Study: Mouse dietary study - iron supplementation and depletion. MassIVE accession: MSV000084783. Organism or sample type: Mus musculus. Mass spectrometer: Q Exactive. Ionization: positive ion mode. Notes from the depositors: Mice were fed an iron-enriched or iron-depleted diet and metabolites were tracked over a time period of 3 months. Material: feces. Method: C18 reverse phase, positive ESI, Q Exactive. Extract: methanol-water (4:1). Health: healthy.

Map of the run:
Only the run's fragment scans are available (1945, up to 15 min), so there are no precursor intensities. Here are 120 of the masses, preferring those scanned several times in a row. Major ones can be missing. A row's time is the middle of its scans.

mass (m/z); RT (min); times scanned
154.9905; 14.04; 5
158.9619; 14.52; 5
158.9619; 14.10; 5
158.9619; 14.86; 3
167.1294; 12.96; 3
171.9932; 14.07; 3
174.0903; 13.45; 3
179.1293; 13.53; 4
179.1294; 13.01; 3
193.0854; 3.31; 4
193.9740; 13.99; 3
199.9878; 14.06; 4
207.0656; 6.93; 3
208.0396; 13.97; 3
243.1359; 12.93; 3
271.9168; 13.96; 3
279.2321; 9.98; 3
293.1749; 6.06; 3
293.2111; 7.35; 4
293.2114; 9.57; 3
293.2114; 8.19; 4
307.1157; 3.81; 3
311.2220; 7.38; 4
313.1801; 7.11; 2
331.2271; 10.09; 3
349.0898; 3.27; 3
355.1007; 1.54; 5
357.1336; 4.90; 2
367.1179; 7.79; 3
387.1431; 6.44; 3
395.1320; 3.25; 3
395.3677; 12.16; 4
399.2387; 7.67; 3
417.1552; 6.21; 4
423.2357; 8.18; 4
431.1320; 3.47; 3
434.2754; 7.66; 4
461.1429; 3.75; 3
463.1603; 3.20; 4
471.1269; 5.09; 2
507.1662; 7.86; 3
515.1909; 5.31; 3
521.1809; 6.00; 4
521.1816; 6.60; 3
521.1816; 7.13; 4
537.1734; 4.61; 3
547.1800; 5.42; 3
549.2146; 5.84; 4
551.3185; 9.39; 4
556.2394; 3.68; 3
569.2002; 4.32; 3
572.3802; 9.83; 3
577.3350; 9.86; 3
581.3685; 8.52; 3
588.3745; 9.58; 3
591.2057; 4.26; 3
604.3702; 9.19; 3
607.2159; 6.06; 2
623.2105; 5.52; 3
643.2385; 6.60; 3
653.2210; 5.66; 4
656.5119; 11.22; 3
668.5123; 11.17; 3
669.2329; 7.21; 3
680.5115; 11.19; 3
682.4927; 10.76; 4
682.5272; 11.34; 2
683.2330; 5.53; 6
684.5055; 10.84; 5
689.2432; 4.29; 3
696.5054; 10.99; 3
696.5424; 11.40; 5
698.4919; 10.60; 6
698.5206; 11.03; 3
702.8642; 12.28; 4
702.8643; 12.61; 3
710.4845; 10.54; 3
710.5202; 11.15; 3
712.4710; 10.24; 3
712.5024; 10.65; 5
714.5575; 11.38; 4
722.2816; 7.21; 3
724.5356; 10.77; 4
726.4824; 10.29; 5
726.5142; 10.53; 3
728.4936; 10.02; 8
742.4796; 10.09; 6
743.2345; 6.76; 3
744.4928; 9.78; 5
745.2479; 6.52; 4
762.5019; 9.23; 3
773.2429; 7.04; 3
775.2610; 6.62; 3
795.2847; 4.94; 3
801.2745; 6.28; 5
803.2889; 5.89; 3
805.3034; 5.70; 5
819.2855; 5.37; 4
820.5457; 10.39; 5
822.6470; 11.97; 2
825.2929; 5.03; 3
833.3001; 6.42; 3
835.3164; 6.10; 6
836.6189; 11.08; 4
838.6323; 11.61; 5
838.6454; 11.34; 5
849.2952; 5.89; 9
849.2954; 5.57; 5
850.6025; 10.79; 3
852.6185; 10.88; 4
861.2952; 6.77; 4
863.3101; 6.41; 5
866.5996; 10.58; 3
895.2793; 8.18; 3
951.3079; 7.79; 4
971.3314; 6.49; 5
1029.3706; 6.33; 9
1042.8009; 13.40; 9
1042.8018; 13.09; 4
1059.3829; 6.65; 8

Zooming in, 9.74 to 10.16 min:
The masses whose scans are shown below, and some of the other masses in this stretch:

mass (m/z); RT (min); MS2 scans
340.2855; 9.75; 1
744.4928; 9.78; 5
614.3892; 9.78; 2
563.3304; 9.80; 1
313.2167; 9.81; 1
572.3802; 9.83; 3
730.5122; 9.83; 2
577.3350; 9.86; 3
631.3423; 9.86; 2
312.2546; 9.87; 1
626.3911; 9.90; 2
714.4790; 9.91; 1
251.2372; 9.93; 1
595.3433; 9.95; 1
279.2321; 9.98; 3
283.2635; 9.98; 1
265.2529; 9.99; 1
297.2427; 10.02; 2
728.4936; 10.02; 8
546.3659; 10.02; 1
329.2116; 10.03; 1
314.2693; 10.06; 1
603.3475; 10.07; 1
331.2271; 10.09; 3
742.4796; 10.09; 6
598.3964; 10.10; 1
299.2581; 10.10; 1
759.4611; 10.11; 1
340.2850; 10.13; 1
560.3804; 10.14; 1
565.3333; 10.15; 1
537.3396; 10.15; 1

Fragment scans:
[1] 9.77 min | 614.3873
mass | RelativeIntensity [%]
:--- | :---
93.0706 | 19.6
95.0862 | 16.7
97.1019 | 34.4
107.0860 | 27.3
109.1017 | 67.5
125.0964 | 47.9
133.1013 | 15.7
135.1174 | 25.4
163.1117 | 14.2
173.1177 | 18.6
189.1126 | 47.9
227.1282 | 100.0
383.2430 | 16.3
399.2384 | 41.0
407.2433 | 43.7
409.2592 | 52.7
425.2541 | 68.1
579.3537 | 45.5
By mass alone: 173.1177 C9H17O3+, 135.1174 C10H15+, 133.1013 C10H13+, 125.0964 C8H13O+, 109.1017 C8H13+, 107.0860 C8H11+, 97.1019 C7H13+, 95.0862 C7H11+, 93.0706 C7H9+.

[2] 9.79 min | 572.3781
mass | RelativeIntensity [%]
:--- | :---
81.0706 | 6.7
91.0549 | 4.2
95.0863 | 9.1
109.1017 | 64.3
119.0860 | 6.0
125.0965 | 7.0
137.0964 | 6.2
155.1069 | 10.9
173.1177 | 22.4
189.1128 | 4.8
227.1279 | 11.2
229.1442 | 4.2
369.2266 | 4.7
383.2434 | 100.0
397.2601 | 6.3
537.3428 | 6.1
Tentative composition C30H54NO9+.
Peaks:
537.3428 C30H49O8+ (loss of H2O + NH3)
397.2601 C22H37O6+ (loss of C8H17NO3)
383.2434 C21H35O6+ (loss of C9H19NO3)
229.1442 C12H21O4+
227.1279 C12H19O4+
189.1128 C9H17O4+
173.1177 C9H17O3+
155.1069 C9H15O2+
137.0964 C9H13O+
125.0965 C8H13O+
119.0860 C9H11+
109.1017 C8H13+
95.0863 C7H11+
91.0549 C7H7+
81.0706 C6H9+

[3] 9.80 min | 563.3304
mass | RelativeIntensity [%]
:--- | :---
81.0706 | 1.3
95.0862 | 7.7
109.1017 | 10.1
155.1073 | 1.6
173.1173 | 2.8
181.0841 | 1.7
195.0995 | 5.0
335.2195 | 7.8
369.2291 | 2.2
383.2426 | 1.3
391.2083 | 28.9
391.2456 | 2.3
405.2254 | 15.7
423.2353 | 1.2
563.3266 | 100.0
By mass alone: 155.1073 C9H15O2+, 109.1017 C8H13+, 95.0862 C7H11+. Ranked ion formulas (unconfirmed): C28H48N2NaO8+ 0.18.

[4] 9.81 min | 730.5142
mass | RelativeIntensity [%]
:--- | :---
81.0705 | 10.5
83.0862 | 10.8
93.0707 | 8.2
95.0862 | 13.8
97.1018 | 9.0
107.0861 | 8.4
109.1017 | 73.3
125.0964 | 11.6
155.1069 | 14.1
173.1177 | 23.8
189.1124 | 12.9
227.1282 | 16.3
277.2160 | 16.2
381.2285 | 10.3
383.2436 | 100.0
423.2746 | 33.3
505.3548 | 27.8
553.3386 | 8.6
Ion C39H72NO11+, likely [M+NH4]+ of C39H68O11; structure open.
Peaks:
423.2746 C24H39O6+
383.2436 C21H35O6+
381.2285 C21H33O6+
227.1282 C12H19O4+
189.1124 C9H17O4+
173.1177 C9H17O3+
155.1069 C9H15O2+
125.0964 C8H13O+
109.1017 C8H13+
107.0861 C8H11+
97.1018 C7H13+
95.0862 C7H11+
93.0707 C7H9+
83.0862 C6H11+
81.0705 C6H9+

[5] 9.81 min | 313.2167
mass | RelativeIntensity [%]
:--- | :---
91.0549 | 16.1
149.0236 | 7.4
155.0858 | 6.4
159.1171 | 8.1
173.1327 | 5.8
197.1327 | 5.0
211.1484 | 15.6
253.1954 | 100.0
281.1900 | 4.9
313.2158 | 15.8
The ion is C21H29O2+. Likely class: Prenol lipids.
Peaks:
313.2158 precursor
281.1900 C20H25O+ (loss of CH4O)
253.1954 C19H25+ (loss of C2H4O2)
211.1484 C16H19+ (loss of C5H10O2)
197.1327 C15H17+ (loss of C6H12O2)
173.1327 C13H17+ (loss of C8H12O2)
159.1171 C12H15+ (loss of C9H14O2)
155.0858 C12H11+ (loss of C9H18O2)
91.0549 C7H7+

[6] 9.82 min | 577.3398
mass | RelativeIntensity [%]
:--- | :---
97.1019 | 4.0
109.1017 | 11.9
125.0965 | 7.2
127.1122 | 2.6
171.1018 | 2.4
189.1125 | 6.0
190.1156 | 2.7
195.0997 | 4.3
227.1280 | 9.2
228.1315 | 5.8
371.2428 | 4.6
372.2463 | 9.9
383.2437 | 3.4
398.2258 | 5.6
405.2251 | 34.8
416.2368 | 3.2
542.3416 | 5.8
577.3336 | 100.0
By mass alone: 171.1018 C9H15O3+, 127.1122 C8H15O+, 125.0965 C8H13O+, 109.1017 C8H13+, 97.1019 C7H13+.

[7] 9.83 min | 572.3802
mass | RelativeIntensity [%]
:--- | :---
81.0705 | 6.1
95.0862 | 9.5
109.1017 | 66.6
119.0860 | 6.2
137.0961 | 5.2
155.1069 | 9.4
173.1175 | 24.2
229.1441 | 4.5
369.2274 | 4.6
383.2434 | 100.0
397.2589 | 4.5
Tentative composition C30H54NO9+.
Peaks:
397.2589 C22H37O6+ (loss of C8H17NO3)
383.2434 C21H35O6+ (loss of C9H19NO3)
369.2274 C20H33O6+
229.1441 C12H21O4+
173.1175 C9H17O3+
155.1069 C9H15O2+
137.0961 C9H13O+
119.0860 C9H11+
109.1017 C8H13+
95.0862 C7H11+
81.0705 C6H9+

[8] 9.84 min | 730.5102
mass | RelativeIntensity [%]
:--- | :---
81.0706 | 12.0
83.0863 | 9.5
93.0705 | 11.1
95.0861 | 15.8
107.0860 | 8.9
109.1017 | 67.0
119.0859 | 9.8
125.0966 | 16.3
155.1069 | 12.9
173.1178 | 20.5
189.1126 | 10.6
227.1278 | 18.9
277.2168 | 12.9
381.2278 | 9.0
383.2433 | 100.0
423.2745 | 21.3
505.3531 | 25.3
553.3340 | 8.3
Ion C39H72NO11+, likely [M+NH4]+ of C39H68O11; structure open.
Peaks:
423.2745 C24H39O6+
383.2433 C21H35O6+
381.2278 C21H33O6+
277.2168 C18H29O2+
227.1278 C12H19O4+
189.1126 C9H17O4+
173.1178 C9H17O3+
155.1069 C9H15O2+
125.0966 C8H13O+
119.0859 C9H11+
109.1017 C8H13+
107.0860 C8H11+
95.0861 C7H11+
93.0705 C7H9+
83.0863 C6H11+
81.0706 C6H9+

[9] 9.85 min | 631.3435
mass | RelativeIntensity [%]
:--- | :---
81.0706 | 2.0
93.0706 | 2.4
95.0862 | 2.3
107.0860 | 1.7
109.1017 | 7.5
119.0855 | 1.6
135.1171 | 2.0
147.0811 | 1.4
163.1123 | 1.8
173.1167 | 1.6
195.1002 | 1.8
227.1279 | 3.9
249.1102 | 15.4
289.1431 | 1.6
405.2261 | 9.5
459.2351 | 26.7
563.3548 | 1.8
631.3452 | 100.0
Tentative composition C33H52NaO10+. This ion alone may not settle the call.
Peaks:
631.3452 precursor
405.2261 C21H34NaO6+
249.1102 C12H18NaO4+
227.1279 C12H19O4+
195.1002 C9H16NaO3+
163.1123 C11H15O+
147.0811 C10H11O+
135.1171 C10H15+
119.0855 C9H11+
109.1017 C8H13+
107.0860 C8H11+
95.0862 C7H11+
93.0706 C7H9+
81.0706 C6H9+

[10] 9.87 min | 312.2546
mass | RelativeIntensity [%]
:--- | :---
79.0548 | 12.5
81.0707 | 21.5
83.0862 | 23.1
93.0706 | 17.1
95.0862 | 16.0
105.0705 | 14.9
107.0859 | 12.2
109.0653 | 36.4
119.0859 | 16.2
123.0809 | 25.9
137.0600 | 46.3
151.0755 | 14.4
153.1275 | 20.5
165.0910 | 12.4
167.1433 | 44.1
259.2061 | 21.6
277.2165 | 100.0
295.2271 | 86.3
Tentative composition C18H34NO3+.
Peaks:
295.2271 C18H31O3+ (loss of NH3)
277.2165 C18H29O2+ (loss of H2O + NH3)
259.2061 C18H27O+ (loss of 2 H2O + NH3)
167.1433 C11H19O+ (loss of C7H15NO2)
165.0910 C10H13O2+
153.1275 C10H17O+ (loss of C8H17NO2)
151.0755 C9H11O2+
137.0600 C8H9O2+
123.0809 C8H11O+ (loss of C10H23NO2)
119.0859 C9H11+
109.0653 C7H9O+
107.0859 C8H11+
105.0705 C8H9+
95.0862 C7H11+
93.0706 C7H9+
83.0862 C6H11+
81.0707 C6H9+
79.0548 C6H7+

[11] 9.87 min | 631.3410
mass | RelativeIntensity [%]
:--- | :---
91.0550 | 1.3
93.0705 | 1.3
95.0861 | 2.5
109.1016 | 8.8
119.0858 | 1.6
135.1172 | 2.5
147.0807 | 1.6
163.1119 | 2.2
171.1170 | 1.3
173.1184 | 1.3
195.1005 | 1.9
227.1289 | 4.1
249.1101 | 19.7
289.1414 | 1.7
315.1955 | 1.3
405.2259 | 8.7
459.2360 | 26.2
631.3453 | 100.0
By mass alone: 163.1119 C11H15O+, 135.1172 C10H15+, 119.0858 C9H11+, 109.1016 C8H13+, 95.0861 C7H11+.

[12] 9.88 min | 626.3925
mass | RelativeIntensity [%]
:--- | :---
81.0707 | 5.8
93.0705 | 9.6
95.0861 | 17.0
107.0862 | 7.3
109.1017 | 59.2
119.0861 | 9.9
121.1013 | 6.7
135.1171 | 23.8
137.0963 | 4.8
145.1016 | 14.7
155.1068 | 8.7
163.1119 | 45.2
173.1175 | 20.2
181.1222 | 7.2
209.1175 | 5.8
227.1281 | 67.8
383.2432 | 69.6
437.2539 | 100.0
Ion C33H56NO10+, likely [M+NH4]+ of C33H52O10; structure open. Likely class: Glycerolipids.
Peaks:
437.2539 C24H37O7+ (loss of C9H19NO3)
383.2432 C21H35O6+
227.1281 C12H19O4+
209.1175 C12H17O3+
181.1222 C11H17O2+
173.1175 C9H17O3+
163.1119 C11H15O+
155.1068 C9H15O2+
145.1016 C11H13+
137.0963 C9H13O+
135.1171 C10H15+
121.1013 C9H13+
119.0861 C9H11+
109.1017 C8H13+
107.0862 C8H11+
95.0861 C7H11+
93.0705 C7H9+
81.0707 C6H9+

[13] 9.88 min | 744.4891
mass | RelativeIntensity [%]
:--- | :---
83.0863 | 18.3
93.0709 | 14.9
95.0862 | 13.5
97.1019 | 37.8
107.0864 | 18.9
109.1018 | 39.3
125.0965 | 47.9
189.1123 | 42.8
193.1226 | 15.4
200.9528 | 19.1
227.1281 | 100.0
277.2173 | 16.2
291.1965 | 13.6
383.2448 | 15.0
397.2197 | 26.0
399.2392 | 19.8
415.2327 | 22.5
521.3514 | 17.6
Tentative composition C39H70NO12+.
Peaks:
415.2327 C21H35O8+
399.2392 C21H35O7+
383.2448 C21H35O6+
291.1965 C18H27O3+
277.2173 C18H29O2+
227.1281 C12H19O4+
193.1226 C12H17O2+
189.1123 C9H17O4+
125.0965 C8H13O+
109.1018 C8H13+
107.0864 C8H11+
97.1019 C7H13+
95.0862 C7H11+
93.0709 C7H9+
83.0863 C6H11+

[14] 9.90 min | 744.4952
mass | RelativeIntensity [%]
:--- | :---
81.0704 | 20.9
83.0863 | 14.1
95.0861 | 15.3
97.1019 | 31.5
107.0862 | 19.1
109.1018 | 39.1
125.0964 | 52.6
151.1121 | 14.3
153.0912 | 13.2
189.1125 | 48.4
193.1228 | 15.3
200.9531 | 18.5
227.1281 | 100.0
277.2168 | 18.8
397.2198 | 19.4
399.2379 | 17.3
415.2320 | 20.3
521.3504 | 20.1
By mass alone: 151.1121 C10H15O+, 125.0964 C8H13O+, 109.1018 C8H13+, 107.0862 C8H11+, 97.1019 C7H13+, 95.0861 C7H11+, 83.0863 C6H11+, 81.0704 C6H9+.

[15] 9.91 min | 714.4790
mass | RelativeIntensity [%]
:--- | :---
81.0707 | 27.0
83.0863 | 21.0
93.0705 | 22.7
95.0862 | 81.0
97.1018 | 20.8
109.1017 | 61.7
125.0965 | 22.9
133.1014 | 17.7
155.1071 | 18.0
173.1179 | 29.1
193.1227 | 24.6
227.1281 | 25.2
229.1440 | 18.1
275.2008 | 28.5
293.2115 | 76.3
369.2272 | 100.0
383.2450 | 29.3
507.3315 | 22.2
Ranked ion formulas (unconfirmed): C38H68NO11+ 0.71. If C38H68NO11+: assigned product ions: 383.2450 C21H35O6+, 369.2272 C20H33O6+, 293.2115 C18H29O3+, 275.2008 C18H27O2+, 229.1440 C12H21O4+, 227.1281 C12H19O4+, 193.1227 C12H17O2+, 173.1179 C9H17O3+, 155.1071 C9H15O2+, 133.1014 C10H13+, 125.0965 C8H13O+, 109.1017 C8H13+, 97.1018 C7H13+, 95.0862 C7H11+, 93.0705 C7H9+, 83.0863 C6H11+, 81.0707 C6H9+.

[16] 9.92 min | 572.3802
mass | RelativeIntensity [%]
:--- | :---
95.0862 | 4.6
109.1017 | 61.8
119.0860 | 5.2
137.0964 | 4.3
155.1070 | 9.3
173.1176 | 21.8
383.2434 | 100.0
Tentative composition C30H54NO9+.
Peaks:
383.2434 C21H35O6+ (loss of C9H19NO3)
173.1176 C9H17O3+
155.1070 C9H15O2+
137.0964 C9H13O+
119.0860 C9H11+
109.1017 C8H13+
95.0862 C7H11+

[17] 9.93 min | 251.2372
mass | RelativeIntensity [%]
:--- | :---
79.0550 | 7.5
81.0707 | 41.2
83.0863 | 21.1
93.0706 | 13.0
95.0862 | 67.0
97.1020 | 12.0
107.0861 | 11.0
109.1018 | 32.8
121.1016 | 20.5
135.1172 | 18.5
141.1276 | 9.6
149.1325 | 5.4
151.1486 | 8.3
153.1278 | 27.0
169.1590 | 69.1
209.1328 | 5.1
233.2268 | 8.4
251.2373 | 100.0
The ion is C17H31O+.
Peaks:
251.2373 precursor
233.2268 C17H29+ (loss of H2O)
169.1590 C11H21O+ (loss of C6H10)
153.1278 C10H17O+ (loss of C7H14)
151.1486 C11H19+ (loss of C6H12O)
149.1325 C11H17+ (loss of C6H14O)
141.1276 C9H17O+ (loss of C8H14)
135.1172 C10H15+ (loss of C7H16O)
121.1016 C9H13+ (loss of C8H18O)
109.1018 C8H13+ (loss of C9H18O)
107.0861 C8H11+ (loss of C9H20O)
97.1020 C7H13+ (loss of C10H18O)
95.0862 C7H11+ (loss of C10H20O)
93.0706 C7H9+ (loss of C10H22O)
83.0863 C6H11+ (loss of C11H20O)
81.0707 C6H9+ (loss of C11H22O)
79.0550 C6H7+ (loss of C11H24O)

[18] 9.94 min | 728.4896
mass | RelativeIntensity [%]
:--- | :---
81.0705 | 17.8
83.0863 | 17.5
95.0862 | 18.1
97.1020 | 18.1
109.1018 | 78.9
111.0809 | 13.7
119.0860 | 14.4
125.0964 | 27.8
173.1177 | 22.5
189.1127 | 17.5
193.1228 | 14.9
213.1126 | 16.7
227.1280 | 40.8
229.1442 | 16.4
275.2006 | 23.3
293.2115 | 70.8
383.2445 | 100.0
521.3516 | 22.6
By mass alone: 173.1177 C9H17O3+, 125.0964 C8H13O+, 119.0860 C9H11+, 111.0809 C7H11O+, 109.1018 C8H13+, 97.1020 C7H13+, 95.0862 C7H11+, 83.0863 C6H11+, 81.0705 C6H9+. Ranked ion formulas (unconfirmed): C46H66NO6+ 0.50.

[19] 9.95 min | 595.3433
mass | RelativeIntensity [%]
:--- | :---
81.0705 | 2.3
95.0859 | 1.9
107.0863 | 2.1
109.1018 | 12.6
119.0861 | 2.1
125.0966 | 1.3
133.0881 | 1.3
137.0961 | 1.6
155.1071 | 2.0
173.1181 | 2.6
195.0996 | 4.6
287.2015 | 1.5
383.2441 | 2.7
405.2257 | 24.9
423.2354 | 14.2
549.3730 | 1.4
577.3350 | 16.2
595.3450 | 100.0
Tentative composition C30H52NaO10+. This ion alone may not settle the call.
Peaks:
595.3450 precursor
577.3350 C30H50NaO9+ (loss of H2O)
423.2354 C21H36NaO7+ (loss of C9H16O3)
405.2257 C21H34NaO6+ (loss of C9H18O4)
383.2441 C21H35O6+
287.2015 C19H27O2+
195.0996 C9H16NaO3+
173.1181 C9H17O3+
155.1071 C9H15O2+
137.0961 C9H13O+
125.0966 C8H13O+
119.0861 C9H11+
109.1018 C8H13+
107.0863 C8H11+
95.0859 C7H11+
81.0705 C6H9+

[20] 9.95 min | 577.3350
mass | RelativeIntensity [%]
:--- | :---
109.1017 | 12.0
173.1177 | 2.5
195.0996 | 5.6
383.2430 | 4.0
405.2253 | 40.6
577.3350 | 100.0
Tentative composition C30H50NaO9+.
Peaks:
577.3350 precursor
405.2253 C21H34NaO6+ (loss of C9H16O3)
195.0996 C9H16NaO3+
173.1177 C9H17O3+
109.1017 C8H13+

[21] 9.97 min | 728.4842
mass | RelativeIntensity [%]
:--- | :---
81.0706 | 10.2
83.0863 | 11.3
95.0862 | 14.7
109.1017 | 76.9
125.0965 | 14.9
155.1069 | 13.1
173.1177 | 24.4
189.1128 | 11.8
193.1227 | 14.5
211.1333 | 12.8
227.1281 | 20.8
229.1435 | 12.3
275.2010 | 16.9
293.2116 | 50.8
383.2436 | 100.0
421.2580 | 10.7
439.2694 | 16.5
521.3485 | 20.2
By mass alone: 173.1177 C9H17O3+, 155.1069 C9H15O2+, 125.0965 C8H13O+, 109.1017 C8H13+, 95.0862 C7H11+, 83.0863 C6H11+, 81.0706 C6H9+. Ranked ion formulas (unconfirmed): C37H72NNaO9P+ 0.25.

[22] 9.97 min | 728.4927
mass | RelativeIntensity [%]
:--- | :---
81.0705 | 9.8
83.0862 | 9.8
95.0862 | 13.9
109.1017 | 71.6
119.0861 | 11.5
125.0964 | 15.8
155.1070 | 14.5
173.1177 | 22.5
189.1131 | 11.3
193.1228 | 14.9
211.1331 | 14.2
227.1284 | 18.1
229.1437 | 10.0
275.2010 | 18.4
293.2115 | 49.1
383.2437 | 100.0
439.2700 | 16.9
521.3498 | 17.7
Tentative composition C39H70NO11+. This scan alone may not settle the call.
Peaks:
521.3498 C30H49O7+
439.2700 C24H39O7+
383.2437 C21H35O6+
293.2115 C18H29O3+
275.2010 C18H27O2+
229.1437 C12H21O4+
227.1284 C12H19O4+
211.1331 C12H19O3+
193.1228 C12H17O2+
189.1131 C9H17O4+
173.1177 C9H17O3+
155.1070 C9H15O2+
125.0964 C8H13O+
119.0861 C9H11+
109.1017 C8H13+
95.0862 C7H11+
83.0862 C6H11+
81.0705 C6H9+

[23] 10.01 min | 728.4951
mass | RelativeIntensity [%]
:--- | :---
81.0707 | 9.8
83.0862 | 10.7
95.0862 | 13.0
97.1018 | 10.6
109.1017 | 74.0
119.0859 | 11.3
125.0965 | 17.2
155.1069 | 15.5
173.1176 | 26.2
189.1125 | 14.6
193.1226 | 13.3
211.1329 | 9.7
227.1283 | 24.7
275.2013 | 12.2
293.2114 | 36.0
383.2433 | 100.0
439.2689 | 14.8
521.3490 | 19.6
Ion C39H70NO11+, likely [M+NH4]+ of C39H66O11; structure open. This scan alone may not settle the call.
Peaks:
521.3490 C30H49O7+
383.2433 C21H35O6+
293.2114 C18H29O3+
275.2013 C18H27O2+
227.1283 C12H19O4+
211.1329 C12H19O3+
193.1226 C12H17O2+
189.1125 C9H17O4+
173.1176 C9H17O3+
155.1069 C9H15O2+
125.0965 C8H13O+
119.0859 C9H11+
109.1017 C8H13+
97.1018 C7H13+
95.0862 C7H11+
83.0862 C6H11+
81.0707 C6H9+

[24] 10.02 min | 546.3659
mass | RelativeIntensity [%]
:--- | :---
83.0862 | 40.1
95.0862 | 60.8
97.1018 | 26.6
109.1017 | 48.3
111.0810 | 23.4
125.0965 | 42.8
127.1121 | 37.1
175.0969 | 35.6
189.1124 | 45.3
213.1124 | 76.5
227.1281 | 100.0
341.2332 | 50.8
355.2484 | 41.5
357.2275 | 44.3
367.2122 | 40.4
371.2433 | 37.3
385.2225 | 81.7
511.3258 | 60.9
By mass alone: 127.1121 C8H15O+, 125.0965 C8H13O+, 111.0810 C7H11O+, 109.1017 C8H13+, 97.1018 C7H13+, 95.0862 C7H11+, 83.0862 C6H11+. Ranked ion formulas (unconfirmed): C28H52NO9+ 0.15.

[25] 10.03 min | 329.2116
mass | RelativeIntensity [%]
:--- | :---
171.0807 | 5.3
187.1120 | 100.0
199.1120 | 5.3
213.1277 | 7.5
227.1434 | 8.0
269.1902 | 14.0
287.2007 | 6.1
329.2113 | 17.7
The ion is C21H29O3+. Likely class: Prenol lipids.
Peaks:
329.2113 precursor
287.2007 C19H27O2+ (loss of C2H2O)
269.1902 C19H25O+ (loss of C2H4O2)
227.1434 C16H19O+ (loss of C5H10O2)
213.1277 C15H17O+ (loss of C6H12O2)
199.1120 C14H15O+ (loss of C7H14O2)
187.1120 C13H15O+ (loss of C8H14O2)
171.0807 C12H11O+ (loss of C9H18O2)

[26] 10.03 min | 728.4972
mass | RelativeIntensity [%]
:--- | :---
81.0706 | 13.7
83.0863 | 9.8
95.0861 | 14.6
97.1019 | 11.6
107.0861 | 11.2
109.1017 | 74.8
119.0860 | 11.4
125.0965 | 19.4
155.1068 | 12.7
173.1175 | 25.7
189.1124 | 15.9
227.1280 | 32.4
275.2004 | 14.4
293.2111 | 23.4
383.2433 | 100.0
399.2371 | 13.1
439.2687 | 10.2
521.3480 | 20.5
Tentative composition C39H70NO11+. This scan alone may not settle the call.
Peaks:
521.3480 C30H49O7+
383.2433 C21H35O6+
227.1280 C12H19O4+
189.1124 C9H17O4+
173.1175 C9H17O3+
155.1068 C9H15O2+
125.0965 C8H13O+
119.0860 C9H11+
109.1017 C8H13+
107.0861 C8H11+
97.1019 C7H13+
95.0861 C7H11+
83.0863 C6H11+
81.0706 C6H9+

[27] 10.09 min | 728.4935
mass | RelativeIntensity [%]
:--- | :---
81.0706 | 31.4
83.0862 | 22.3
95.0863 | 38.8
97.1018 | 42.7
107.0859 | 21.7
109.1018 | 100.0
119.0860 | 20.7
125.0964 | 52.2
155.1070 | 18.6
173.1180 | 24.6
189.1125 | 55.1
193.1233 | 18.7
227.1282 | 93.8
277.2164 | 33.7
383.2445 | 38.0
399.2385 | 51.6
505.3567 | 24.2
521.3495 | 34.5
Tentative composition C39H70NO11+.
Peaks:
521.3495 C30H49O7+
399.2385 C21H35O7+
383.2445 C21H35O6+
277.2164 C18H29O2+
227.1282 C12H19O4+
193.1233 C12H17O2+
189.1125 C9H17O4+
173.1180 C9H17O3+
155.1070 C9H15O2+
125.0964 C8H13O+
119.0860 C9H11+
109.1018 C8H13+
107.0859 C8H11+
97.1018 C7H13+
95.0863 C7H11+
83.0862 C6H11+
81.0706 C6H9+

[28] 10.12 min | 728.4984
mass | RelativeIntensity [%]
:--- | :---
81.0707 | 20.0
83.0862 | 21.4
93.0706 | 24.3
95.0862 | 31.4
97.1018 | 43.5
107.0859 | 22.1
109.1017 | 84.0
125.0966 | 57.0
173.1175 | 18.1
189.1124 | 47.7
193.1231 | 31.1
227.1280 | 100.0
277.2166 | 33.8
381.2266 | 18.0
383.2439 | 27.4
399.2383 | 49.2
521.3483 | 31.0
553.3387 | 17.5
Tentative composition C39H70NO11+.
Peaks:
553.3387 C30H49O9+ (loss of C9H21NO2)
521.3483 C30H49O7+
399.2383 C21H35O7+
383.2439 C21H35O6+
277.2166 C18H29O2+
227.1280 C12H19O4+
193.1231 C12H17O2+
189.1124 C9H17O4+
173.1175 C9H17O3+
125.0966 C8H13O+
109.1017 C8H13+
107.0859 C8H11+
97.1018 C7H13+
95.0862 C7H11+
93.0706 C7H9+
83.0862 C6H11+
81.0707 C6H9+

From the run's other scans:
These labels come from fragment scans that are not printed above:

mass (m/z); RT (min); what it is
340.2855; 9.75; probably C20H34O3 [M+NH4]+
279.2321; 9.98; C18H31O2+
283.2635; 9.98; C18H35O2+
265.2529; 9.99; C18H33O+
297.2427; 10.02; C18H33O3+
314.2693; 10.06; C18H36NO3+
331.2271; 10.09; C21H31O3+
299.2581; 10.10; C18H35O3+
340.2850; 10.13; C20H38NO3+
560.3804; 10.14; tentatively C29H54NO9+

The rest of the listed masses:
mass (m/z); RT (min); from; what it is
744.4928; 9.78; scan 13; tentatively C39H70NO12+
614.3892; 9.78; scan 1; unassigned
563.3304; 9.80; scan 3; unassigned
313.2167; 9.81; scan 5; C21H29O2+
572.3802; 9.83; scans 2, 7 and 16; tentatively C30H54NO9+
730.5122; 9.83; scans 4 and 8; probably C39H68O11 [M+NH4]+
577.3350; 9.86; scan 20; tentatively C30H50NaO9+
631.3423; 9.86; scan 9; tentatively C33H52NaO10+
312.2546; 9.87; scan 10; tentatively C18H34NO3+
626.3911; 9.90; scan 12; probably C33H52O10 [M+NH4]+
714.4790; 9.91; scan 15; unassigned
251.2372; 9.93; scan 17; C17H31O+
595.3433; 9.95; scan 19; tentatively C30H52NaO10+
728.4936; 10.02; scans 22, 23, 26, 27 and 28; probably C39H66O11 [M+NH4]+
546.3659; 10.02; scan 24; unassigned
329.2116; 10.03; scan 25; C21H29O3+
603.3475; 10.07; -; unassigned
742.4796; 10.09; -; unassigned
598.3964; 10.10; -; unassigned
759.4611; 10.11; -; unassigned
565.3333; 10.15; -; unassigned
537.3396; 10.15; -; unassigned